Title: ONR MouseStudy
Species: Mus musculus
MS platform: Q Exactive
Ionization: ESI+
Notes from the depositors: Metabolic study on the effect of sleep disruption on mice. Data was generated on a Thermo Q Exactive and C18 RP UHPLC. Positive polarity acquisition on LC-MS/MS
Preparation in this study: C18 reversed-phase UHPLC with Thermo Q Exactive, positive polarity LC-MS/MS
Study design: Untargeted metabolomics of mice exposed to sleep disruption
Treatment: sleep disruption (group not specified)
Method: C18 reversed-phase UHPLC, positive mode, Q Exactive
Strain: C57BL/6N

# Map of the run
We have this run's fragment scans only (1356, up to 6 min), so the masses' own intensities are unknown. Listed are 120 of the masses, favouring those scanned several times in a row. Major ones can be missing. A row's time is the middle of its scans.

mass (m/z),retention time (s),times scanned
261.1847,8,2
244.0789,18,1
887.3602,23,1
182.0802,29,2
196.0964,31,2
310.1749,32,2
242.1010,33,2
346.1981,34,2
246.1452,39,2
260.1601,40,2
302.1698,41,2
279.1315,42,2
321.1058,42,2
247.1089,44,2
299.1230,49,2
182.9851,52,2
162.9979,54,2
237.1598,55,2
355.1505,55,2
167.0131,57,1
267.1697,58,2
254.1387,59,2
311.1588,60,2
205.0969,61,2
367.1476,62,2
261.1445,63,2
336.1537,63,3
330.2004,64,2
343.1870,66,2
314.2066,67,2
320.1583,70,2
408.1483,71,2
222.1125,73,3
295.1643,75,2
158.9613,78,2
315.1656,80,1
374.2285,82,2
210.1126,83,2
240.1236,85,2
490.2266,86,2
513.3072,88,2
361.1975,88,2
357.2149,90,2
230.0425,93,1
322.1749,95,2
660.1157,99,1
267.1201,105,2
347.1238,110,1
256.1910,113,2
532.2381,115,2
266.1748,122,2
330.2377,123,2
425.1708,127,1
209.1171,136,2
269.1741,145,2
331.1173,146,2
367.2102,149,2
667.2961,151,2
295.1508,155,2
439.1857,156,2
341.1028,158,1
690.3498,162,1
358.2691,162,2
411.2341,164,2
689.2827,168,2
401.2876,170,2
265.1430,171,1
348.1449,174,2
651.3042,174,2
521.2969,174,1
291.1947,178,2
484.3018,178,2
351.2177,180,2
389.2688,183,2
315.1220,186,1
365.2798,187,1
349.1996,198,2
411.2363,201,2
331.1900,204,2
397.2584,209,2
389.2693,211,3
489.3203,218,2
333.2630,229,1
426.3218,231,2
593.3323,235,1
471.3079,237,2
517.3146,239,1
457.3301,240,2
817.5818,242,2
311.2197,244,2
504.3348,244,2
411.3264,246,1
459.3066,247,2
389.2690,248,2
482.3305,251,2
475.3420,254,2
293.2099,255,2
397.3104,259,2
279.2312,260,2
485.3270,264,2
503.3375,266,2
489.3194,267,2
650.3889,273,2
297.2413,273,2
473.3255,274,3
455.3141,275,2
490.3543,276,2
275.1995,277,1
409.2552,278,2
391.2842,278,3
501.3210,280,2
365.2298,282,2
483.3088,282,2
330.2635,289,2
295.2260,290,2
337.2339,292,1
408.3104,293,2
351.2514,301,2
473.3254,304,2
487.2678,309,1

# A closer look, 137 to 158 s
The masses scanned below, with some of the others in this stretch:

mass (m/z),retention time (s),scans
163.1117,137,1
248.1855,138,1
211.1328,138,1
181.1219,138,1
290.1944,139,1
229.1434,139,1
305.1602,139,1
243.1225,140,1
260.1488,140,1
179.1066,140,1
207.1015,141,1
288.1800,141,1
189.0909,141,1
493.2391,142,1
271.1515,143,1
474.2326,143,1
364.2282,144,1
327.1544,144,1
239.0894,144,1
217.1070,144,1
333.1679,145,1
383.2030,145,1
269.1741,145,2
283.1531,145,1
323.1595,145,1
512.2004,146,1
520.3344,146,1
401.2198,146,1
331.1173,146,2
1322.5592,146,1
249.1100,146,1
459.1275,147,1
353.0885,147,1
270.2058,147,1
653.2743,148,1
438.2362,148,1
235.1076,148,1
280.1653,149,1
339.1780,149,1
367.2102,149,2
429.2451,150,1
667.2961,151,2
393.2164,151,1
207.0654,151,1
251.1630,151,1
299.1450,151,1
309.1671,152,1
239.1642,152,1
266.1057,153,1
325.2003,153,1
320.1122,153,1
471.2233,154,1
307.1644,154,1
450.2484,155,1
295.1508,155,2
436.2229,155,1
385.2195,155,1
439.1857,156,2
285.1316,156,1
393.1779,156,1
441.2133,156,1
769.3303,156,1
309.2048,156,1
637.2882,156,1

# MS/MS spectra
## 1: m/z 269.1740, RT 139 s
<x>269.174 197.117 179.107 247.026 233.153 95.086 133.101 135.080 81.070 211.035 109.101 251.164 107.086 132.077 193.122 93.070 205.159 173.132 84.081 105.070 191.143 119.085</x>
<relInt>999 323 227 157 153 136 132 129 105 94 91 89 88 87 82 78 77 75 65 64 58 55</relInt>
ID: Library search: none. Formula: undetermined. Precursor loses H2O to 251.164, 2 H2O to 233.153, CH2O2 + H2O to 205.159. Small ions: 119.085 C9H11+, 109.101 C8H13+, 107.086 C8H11+, 105.070 C8H9+, 95.086 C7H11+, 93.070 C7H9+, 84.081 C5H10N+, 81.070 C6H9+. Often a marker: 84.081 (lysine or pipecolate immonium); isomers are possible.

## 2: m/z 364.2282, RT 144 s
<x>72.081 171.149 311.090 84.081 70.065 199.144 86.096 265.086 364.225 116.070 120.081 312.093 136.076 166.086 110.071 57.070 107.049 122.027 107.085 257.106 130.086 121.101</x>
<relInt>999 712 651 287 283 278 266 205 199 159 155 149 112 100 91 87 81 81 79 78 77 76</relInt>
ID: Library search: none. Formula: undetermined. Small ions: 136.076 C8H10NO+, 120.081 C8H10N+, 116.070 C5H10NO2+, 110.071 C5H8N3+, 107.085 C8H11+, 86.096 C5H12N+, 84.081 C5H10N+, 72.081 C4H10N+, 70.065 C4H8N+, 57.070 C4H9+. Often a marker: 120.081 (phenylalanine immonium), 86.096 (leucine or isoleucine immonium), 84.081 (lysine or pipecolate immonium); isomers are possible.

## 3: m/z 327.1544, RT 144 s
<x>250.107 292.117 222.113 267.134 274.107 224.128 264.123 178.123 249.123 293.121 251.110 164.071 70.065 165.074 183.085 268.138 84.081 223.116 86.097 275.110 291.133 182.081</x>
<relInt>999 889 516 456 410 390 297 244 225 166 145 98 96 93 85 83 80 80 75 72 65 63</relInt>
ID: Ion formula probably C15H23N2O6+.
Assigned peaks:
70.065 C4H8N+
84.081 C5H10N+
86.097 C5H12N+
164.071 C9H10NO2+
178.123 C11H16NO+
182.081 C9H12NO3+
222.113 C12H16NO3+
224.128 C12H18NO3+
249.123 C13H17N2O3+
250.107 C13H16NO4+
264.123 C14H18NO4+
267.134 C13H19N2O4+
274.107 C15H16NO4+
291.133 C15H19N2O4+
292.117 C15H18NO5+

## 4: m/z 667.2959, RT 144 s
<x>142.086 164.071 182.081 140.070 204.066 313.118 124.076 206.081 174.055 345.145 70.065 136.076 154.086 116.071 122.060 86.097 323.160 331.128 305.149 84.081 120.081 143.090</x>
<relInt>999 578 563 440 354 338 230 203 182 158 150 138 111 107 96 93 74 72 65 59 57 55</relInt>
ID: Ion formula probably C34H43N4O10+.
Assigned peaks:
70.065 C4H8N+
84.081 C5H10N+
86.097 C5H12N+
116.071 C5H10NO2+
120.081 C8H10N+
122.060 C7H8NO+
124.076 C7H10NO+
136.076 C8H10NO+
140.070 C7H10NO2+
142.086 C7H12NO2+
154.086 C8H12NO2+
164.071 C9H10NO2+
174.055 C10H8NO2+
182.081 C9H12NO3+
204.066 C11H10NO3+
206.081 C11H12NO3+
305.149 C16H21N2O4+
313.118 C17H17N2O4+
323.160 C16H23N2O5+
331.128 C17H19N2O5+
345.145 C18H21N2O5+

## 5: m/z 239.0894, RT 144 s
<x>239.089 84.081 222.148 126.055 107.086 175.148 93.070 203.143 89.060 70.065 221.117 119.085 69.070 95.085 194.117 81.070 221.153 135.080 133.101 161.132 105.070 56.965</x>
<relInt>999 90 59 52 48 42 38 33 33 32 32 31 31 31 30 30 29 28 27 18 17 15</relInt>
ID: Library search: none. Formula: undetermined. Small ions: 119.085 C9H11+, 107.086 C8H11+, 95.085 C7H11+, 93.070 C7H9+, 89.060 C4H9O2+, 84.081 C5H10N+, 81.070 C6H9+, 70.065 C4H8N+, 69.070 C5H9+. Often a marker: 89.060 (polyethylene glycol unit), 84.081 (lysine or pipecolate immonium), 70.065 (proline immonium); isomers are possible.

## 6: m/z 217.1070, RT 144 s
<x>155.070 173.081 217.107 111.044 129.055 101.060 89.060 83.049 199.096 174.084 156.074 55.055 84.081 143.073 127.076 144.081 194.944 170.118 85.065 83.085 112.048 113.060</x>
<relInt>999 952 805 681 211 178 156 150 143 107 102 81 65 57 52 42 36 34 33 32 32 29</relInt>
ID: [M+H]+ of C10H16O5; best candidate, uncertain: Lactone G (AA-DEG), O=C1CCCCC(=O)OCCOCCO1.
Assigned peaks:
55.055 C4H7+
83.049 C5H7O+
89.060 C4H9O2+
101.060 C5H9O2+
111.044 C6H7O2+
127.076 C7H11O2+
129.055 C6H9O3+
155.070 C8H11O3+
173.081 C8H13O4+
199.096 C10H15O4+
217.107 C10H17O5+ (precursor)
Possible structures for C10H16O5 [M+H]+ (probability):
0.62 Lactone G (AA-DEG), O=C1CCCCC(=O)OCCOCCO1
0.38 other

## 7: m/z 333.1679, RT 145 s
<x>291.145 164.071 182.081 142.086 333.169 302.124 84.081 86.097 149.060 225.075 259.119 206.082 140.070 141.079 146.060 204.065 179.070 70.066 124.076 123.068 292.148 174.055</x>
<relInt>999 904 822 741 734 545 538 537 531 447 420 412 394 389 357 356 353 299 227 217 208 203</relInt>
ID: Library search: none. Formula: undetermined. Small ions: 142.086 C7H12NO2+, 124.076 C7H10NO+, 86.097 C5H12N+, 84.081 C5H10N+, 70.066 C4H8N+. Often a marker: 86.097 (leucine or isoleucine immonium), 84.081 (lysine or pipecolate immonium), 70.066 (proline immonium); isomers are possible.

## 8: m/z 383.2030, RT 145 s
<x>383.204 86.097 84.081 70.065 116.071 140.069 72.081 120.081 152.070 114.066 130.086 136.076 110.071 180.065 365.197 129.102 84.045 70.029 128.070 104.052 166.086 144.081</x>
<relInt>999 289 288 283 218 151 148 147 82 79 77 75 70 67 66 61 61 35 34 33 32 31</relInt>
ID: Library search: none. Formula: undetermined. Small ions: 144.081 C10H10N+, 120.081 C8H10N+, 116.071 C5H10NO2+, 86.097 C5H12N+, 84.081 C5H10N+, 84.045 C4H6NO+, 72.081 C4H10N+, 70.065 C4H8N+, 70.029 C3H4NO+. Often a marker: 120.081 (phenylalanine immonium), 86.097 (leucine or isoleucine immonium), 84.081 (lysine or pipecolate immonium); isomers are possible.

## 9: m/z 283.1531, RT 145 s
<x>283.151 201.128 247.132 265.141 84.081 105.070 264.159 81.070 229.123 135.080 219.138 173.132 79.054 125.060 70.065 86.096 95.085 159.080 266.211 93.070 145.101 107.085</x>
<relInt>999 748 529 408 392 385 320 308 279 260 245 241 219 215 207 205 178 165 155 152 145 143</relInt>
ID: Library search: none. Formula: undetermined. Precursor loses 2 H2O to 247.132, 3 H2O to 229.123, CH2O2 + H2O to 219.138. Small ions: 173.132 C13H17+, 145.101 C11H13+, 107.085 C8H11+, 105.070 C8H9+, 95.085 C7H11+, 93.070 C7H9+, 86.096 C5H12N+, 84.081 C5H10N+, 81.070 C6H9+, 79.054 C6H7+, 70.065 C4H8N+. Often a marker: 86.096 (leucine or isoleucine immonium), 84.081 (lysine or pipecolate immonium), 70.065 (proline immonium); isomers are possible.

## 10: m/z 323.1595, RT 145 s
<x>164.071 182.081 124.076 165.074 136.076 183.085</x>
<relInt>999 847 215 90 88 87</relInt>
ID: Ion formula probably C16H23N2O5+.
Assigned peaks:
124.076 C7H10NO+
136.076 C8H10NO+
164.071 C9H10NO2+
182.081 C9H12NO3+

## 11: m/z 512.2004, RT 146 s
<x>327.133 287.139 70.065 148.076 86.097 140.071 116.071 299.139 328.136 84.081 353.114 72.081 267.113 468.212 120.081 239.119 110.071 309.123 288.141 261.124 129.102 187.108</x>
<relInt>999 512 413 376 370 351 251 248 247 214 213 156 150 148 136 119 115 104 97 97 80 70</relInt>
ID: Ion formula probably C26H30N3O8+.
Assigned peaks:
70.065 C4H8N+
72.081 C4H10N+
84.081 C5H10N+
86.097 C5H12N+
110.071 C5H8N3+
116.071 C5H10NO2+
120.081 C8H10N+
129.102 C6H13N2O+
140.071 C7H10NO2+
148.076 C9H10NO+
187.108 C8H15N2O3+
239.119 C15H15N2O+
261.124 C14H17N2O3+
267.113 C16H15N2O2+
287.139 C16H19N2O3+
299.139 C17H19N2O3+
309.123 C18H17N2O3+
327.133 C18H19N2O4+
353.114 C19H17N2O5+
468.212 C25H30N3O6+

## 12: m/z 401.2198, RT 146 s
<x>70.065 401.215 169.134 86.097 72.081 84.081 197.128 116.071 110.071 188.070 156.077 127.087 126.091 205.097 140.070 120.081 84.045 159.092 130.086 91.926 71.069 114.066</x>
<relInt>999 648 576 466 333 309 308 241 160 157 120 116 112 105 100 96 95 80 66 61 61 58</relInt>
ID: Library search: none. Formula: undetermined. Small ions: 159.092 C10H11N2+, 120.081 C8H10N+, 116.071 C5H10NO2+, 86.097 C5H12N+, 84.081 C5H10N+, 84.045 C4H6NO+, 72.081 C4H10N+, 70.065 C4H8N+. Often a marker: 86.097 (leucine or isoleucine immonium), 84.081 (lysine or pipecolate immonium), 70.065 (proline immonium); isomers are possible.

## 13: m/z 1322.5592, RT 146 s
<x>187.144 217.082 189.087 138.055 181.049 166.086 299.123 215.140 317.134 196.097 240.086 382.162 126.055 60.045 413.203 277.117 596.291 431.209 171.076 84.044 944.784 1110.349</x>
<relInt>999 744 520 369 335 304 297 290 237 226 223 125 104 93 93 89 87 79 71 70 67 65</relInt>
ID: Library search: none. Formula: undetermined. Small ions: 171.076 C7H11N2O3+, 84.044 C4H6NO+, 60.045 C2H6NO+.

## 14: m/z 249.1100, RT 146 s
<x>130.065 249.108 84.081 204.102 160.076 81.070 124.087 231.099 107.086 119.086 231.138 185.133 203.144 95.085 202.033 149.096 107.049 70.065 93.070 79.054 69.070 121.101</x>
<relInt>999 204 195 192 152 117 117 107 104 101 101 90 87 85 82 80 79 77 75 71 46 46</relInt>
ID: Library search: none. Formula: undetermined. Precursor loses H2O to 231.099. Small ions: 130.065 C9H8N+, 119.086 C9H11+, 107.086 C8H11+, 95.085 C7H11+, 93.070 C7H9+, 84.081 C5H10N+, 81.070 C6H9+, 79.054 C6H7+, 70.065 C4H8N+. Often a marker: 130.065 (indole methylene), 84.081 (lysine or pipecolate immonium); isomers are possible.

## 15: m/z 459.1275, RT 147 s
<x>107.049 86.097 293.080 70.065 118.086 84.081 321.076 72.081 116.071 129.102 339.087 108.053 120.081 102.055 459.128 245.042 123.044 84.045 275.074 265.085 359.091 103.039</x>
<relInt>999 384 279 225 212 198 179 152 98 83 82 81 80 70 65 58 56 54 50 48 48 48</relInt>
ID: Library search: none. Formula: undetermined. Small ions: 120.081 C8H10N+, 118.086 C5H12NO2+, 116.071 C5H10NO2+, 102.055 C4H8NO2+, 86.097 C5H12N+, 84.081 C5H10N+, 84.045 C4H6NO+, 72.081 C4H10N+, 70.065 C4H8N+. Often a marker: 86.097 (leucine or isoleucine immonium), 84.081 (lysine or pipecolate immonium), 70.065 (proline immonium); isomers are possible.

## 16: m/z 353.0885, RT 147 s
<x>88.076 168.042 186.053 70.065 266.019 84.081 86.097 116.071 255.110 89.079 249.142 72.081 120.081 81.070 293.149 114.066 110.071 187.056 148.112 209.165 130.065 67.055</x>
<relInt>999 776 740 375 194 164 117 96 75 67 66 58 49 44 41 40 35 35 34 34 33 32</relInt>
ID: Likely metal adduct ion.

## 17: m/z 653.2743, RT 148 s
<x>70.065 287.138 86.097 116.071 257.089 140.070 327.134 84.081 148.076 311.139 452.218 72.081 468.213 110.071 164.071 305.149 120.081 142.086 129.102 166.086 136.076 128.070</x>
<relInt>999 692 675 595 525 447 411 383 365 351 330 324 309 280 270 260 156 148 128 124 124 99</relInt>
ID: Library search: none. Formula: undetermined. Small ions: 142.086 C7H12NO2+, 120.081 C8H10N+, 116.071 C5H10NO2+, 110.071 C5H8N3+, 86.097 C5H12N+, 84.081 C5H10N+, 72.081 C4H10N+, 70.065 C4H8N+. Often a marker: 120.081 (phenylalanine immonium), 110.071 (histidine immonium), 86.097 (leucine or isoleucine immonium); isomers are possible.

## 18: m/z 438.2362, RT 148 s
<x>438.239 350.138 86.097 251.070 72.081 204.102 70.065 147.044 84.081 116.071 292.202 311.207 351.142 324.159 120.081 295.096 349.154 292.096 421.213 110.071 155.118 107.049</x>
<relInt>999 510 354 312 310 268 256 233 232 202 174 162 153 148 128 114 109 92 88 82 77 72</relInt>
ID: Ion C25H32N3O4+, likely [M+H]+ of C25H31N3O4; structure open. This scan alone may not settle the call.
Assigned peaks:
70.065 C4H8N+
72.081 C4H10N+
84.081 C5H10N+
86.097 C5H12N+
107.049 C7H7O+
110.071 C5H8N3+
116.071 C5H10NO2+
120.081 C8H10N+
147.044 C9H7O2+
155.118 C8H15N2O+
204.102 C12H14NO2+
251.070 C16H11O3+
292.096 C18H14NO3+
292.202 C16H26N3O2+
295.096 C18H15O4+
324.159 C20H22NO3+
349.154 C21H21N2O3+
350.138 C21H20NO4+
421.213 C25H29N2O4+
438.239 C25H32N3O4+ (precursor)
Possible structures for C25H31N3O4 [M+H]+ (probability):
0.15 Lunarine, O=C1CCC23C=CC(=O)NCCCCNCCCNC(=O)C=Cc4ccc(c2c4)OC3C1
0.12 Dicoumaroyl Spermidine, O=C(C=Cc1ccc(O)cc1)NCCCCNCCCNC(=O)C=Cc1ccc(O)cc1
0.03 O=C1CCC23C=CC(=O)NCCCNCCCCNC(=O)C=Cc4ccc(c2c4)OC3C1
0.70 other

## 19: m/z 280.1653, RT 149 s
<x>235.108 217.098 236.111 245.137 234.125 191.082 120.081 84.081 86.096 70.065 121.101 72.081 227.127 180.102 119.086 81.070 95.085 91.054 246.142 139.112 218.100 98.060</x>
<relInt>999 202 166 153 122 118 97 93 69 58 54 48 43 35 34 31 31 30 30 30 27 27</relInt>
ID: Ion formula probably C14H22N3O3+.
Assigned peaks:
70.065 C4H8N+
72.081 C4H10N+
84.081 C5H10N+
86.096 C5H12N+
120.081 C8H10N+
191.082 C10H11N2O2+
217.098 C12H13N2O2+
235.108 C12H15N2O3+

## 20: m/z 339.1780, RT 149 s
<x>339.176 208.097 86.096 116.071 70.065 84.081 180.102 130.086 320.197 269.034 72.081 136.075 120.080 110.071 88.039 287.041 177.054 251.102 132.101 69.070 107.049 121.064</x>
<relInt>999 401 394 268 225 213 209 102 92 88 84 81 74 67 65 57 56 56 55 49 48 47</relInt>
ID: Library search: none. Candidate ion formulas, none certain: C14H23N6O4+, score 0.49. Small ions: 120.080 C8H10N+, 116.071 C5H10NO2+, 110.071 C5H8N3+, 88.039 C3H6NO2+, 86.096 C5H12N+, 84.081 C5H10N+, 72.081 C4H10N+, 70.065 C4H8N+, 69.070 C5H9+. Often a marker: 120.080 (phenylalanine immonium), 110.071 (histidine immonium), 86.096 (leucine or isoleucine immonium); isomers are possible.

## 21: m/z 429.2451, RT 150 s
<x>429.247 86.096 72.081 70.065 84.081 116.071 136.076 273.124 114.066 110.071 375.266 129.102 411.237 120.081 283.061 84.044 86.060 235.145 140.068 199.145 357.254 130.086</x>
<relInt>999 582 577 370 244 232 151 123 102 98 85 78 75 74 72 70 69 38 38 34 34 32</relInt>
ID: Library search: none. Formula: undetermined. Small ions: 136.076 C8H10NO+, 120.081 C8H10N+, 116.071 C5H10NO2+, 86.096 C5H12N+, 86.060 C4H8NO+, 84.081 C5H10N+, 84.044 C4H6NO+, 72.081 C4H10N+, 70.065 C4H8N+. Often a marker: 136.076 (tyrosine immonium), 86.096 (leucine or isoleucine immonium), 84.081 (lysine or pipecolate immonium); isomers are possible.

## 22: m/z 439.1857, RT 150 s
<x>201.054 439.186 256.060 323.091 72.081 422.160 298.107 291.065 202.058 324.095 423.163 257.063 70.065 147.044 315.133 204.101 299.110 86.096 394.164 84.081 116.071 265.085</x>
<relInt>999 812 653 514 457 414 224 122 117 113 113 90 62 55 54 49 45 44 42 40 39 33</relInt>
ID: Ion C24H27N2O6+, likely [M+H]+ of C24H26N2O6; structure open.
Assigned peaks:
70.065 C4H8N+
72.081 C4H10N+
86.096 C5H12N+
147.044 C9H7O2+
201.054 C12H9O3+
204.101 C12H14NO2+
256.060 C14H10NO4+
291.065 C18H11O4+
298.107 C17H16NO4+
315.133 C17H19N2O4+
323.091 C19H15O5+
394.164 C23H24NO5+
422.160 C24H24NO6+
439.186 C24H27N2O6+ (precursor)

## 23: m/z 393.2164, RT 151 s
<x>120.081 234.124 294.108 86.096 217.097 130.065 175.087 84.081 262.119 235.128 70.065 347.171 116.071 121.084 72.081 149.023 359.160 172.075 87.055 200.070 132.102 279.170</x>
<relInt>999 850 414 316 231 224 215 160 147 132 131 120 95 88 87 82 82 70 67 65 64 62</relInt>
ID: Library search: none. Formula: undetermined. Small ions: 130.065 C9H8N+, 120.081 C8H10N+, 116.071 C5H10NO2+, 87.055 C3H7N2O+, 86.096 C5H12N+, 84.081 C5H10N+, 72.081 C4H10N+, 70.065 C4H8N+. Often a marker: 130.065 (indole methylene), 120.081 (phenylalanine immonium), 86.096 (leucine or isoleucine immonium); isomers are possible.

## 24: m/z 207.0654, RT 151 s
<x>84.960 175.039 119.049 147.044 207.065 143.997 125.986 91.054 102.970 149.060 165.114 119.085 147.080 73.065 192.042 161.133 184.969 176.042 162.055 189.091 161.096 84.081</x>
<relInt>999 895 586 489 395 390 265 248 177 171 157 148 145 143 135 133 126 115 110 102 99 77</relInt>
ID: [M+H-H2O]+ of C11H12O5, probably Sinapic acid, COc1cc(C=CC(=O)O)cc(OC)c1O. Likely class: Cinnamic acids and derivatives.
Assigned peaks:
91.054 C7H7+ benzyl/tropylium
119.049 C8H7O+
119.085 C9H11+
147.044 C9H7O2+ coumaroyl acylium
149.060 C9H9O2+
175.039 C10H7O3+
192.042 C10H8O4+•
207.065 C11H11O4+ (precursor)
Possible structures for C11H12O5 [M+H-H2O]+ (probability):
0.81 Sinapic acid, COc1cc(C=CC(=O)O)cc(OC)c1O
0.19 other

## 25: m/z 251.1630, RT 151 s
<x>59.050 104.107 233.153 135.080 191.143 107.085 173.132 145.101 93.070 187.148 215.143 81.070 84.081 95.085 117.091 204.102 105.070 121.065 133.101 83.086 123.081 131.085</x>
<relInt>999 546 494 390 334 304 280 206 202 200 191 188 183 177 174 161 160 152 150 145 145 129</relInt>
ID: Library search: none. Formula: undetermined. Precursor loses H2O to 233.153, 2 H2O to 215.143, C2H4O2 to 191.143, CH2O2 + H2O to 187.148. Small ions: 173.132 C13H17+, 145.101 C11H13+, 131.085 C10H11+, 121.065 C8H9O+, 107.085 C8H11+, 105.070 C8H9+, 104.107 C5H14NO+, 95.085 C7H11+, 93.070 C7H9+, 84.081 C5H10N+, 83.086 C6H11+, 81.070 C6H9+, 59.050 C3H7O+. Often a marker: 104.107 (choline), 84.081 (lysine or pipecolate immonium); isomers are possible.

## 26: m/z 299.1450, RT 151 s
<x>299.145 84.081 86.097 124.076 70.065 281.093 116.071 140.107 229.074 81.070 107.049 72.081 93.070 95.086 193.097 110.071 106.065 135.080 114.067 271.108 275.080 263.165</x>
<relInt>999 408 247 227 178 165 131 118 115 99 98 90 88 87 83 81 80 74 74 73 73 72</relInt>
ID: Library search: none. Formula: undetermined. Small ions: 116.071 C5H10NO2+, 110.071 C5H8N3+, 107.049 C7H7O+, 95.086 C7H11+, 93.070 C7H9+, 86.097 C5H12N+, 84.081 C5H10N+, 81.070 C6H9+, 72.081 C4H10N+, 70.065 C4H8N+. Often a marker: 110.071 (histidine immonium), 86.097 (leucine or isoleucine immonium), 84.081 (lysine or pipecolate immonium); isomers are possible.

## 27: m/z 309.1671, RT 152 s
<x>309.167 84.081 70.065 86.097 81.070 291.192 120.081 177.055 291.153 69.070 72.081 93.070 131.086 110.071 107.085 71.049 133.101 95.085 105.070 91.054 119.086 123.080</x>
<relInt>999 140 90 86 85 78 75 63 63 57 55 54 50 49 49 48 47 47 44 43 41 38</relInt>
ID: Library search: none. Candidate ion formulas, none certain: C12H25N2O7+, score 0.50; C13H21N6O3+, score 0.09. The first would be C12H24N2O7 as [M+H]+. Assuming C12H25N2O7+: assigned product ions: 291.153 C12H23N2O6+, 177.055 C10H9O3+, 131.086 C10H11+, 123.080 C8H11O+, 120.081 C8H10N+, 119.086 C9H11+, 107.085 C8H11+, 105.070 C8H9+, 95.085 C7H11+, 93.070 C7H9+, 91.054 C7H7+, 86.097 C5H12N+, 84.081 C5H10N+, 81.070 C6H9+, 72.081 C4H10N+, 71.049 C4H7O+, 70.065 C4H8N+, 69.070 C5H9+.

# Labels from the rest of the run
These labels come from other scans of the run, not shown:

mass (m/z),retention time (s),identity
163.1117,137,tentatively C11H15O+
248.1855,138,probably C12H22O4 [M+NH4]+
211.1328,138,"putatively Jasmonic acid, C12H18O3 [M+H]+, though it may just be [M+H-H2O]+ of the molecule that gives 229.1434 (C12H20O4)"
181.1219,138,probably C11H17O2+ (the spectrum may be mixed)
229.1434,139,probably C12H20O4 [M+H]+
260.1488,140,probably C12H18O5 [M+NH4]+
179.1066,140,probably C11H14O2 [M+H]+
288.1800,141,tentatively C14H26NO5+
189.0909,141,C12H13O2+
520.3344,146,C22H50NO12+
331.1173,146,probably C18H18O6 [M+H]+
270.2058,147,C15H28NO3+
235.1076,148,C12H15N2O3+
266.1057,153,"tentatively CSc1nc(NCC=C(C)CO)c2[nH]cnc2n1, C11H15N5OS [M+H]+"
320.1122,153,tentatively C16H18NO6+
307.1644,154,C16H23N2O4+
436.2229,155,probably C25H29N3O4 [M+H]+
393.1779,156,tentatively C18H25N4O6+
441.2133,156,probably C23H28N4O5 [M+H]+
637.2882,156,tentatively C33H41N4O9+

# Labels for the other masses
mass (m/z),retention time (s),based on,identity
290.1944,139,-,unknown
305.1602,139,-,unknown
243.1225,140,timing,probably [M+H]+ of the molecule that gives 260.1488 (C12H18O5)
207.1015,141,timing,probably [M+H-2H2O]+ of the molecule that gives 260.1488 (C12H18O5)
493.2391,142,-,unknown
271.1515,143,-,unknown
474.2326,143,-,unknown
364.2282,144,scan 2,unknown
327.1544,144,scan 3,tentatively C15H23N2O6+
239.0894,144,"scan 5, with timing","probably [M+Na]+ of the molecule that gives 217.1070 (tentatively Lactone G (AA-DEG)), usually a lab contaminant"
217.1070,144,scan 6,"tentatively Lactone G (AA-DEG), C10H16O5 [M+H]+, usually a lab contaminant"
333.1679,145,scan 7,unknown
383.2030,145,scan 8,unknown
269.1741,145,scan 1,unknown
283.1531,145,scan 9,unknown
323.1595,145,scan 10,tentatively C16H23N2O5+
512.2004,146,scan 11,tentatively C26H30N3O8+
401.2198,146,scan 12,unknown
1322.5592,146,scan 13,unknown
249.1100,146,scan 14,unknown
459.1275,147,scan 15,unknown
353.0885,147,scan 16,probably a metal adduct ion
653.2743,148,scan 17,unknown
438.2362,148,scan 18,probably C25H31N3O4 [M+H]+
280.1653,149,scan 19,tentatively C14H22N3O3+
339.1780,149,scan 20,unknown
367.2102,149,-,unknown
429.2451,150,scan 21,unknown
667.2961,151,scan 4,tentatively C34H43N4O10+
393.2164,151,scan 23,unknown
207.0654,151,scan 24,"likely Sinapic acid, C11H12O5 [M+H-H2O]+"
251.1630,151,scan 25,unknown
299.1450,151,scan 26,unknown
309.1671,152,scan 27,unknown
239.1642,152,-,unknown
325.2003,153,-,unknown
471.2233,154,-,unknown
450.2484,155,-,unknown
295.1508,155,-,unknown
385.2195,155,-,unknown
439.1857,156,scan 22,probably C24H26N2O6 [M+H]+
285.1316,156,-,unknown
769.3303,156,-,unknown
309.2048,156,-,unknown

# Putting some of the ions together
- At 140 s, 3 masses probably come from one molecule, C12H18O5: 260.1488 [M+NH4]+, 243.1225 [M+H]+ and 207.1015 [M+H-2H2O]+.
- At 144 s, 2 masses probably come from one molecule, tentatively Lactone G (AA-DEG) (C10H16O5), usually a lab contaminant: 217.1070 [M+H]+ and 239.0894 [M+Na]+.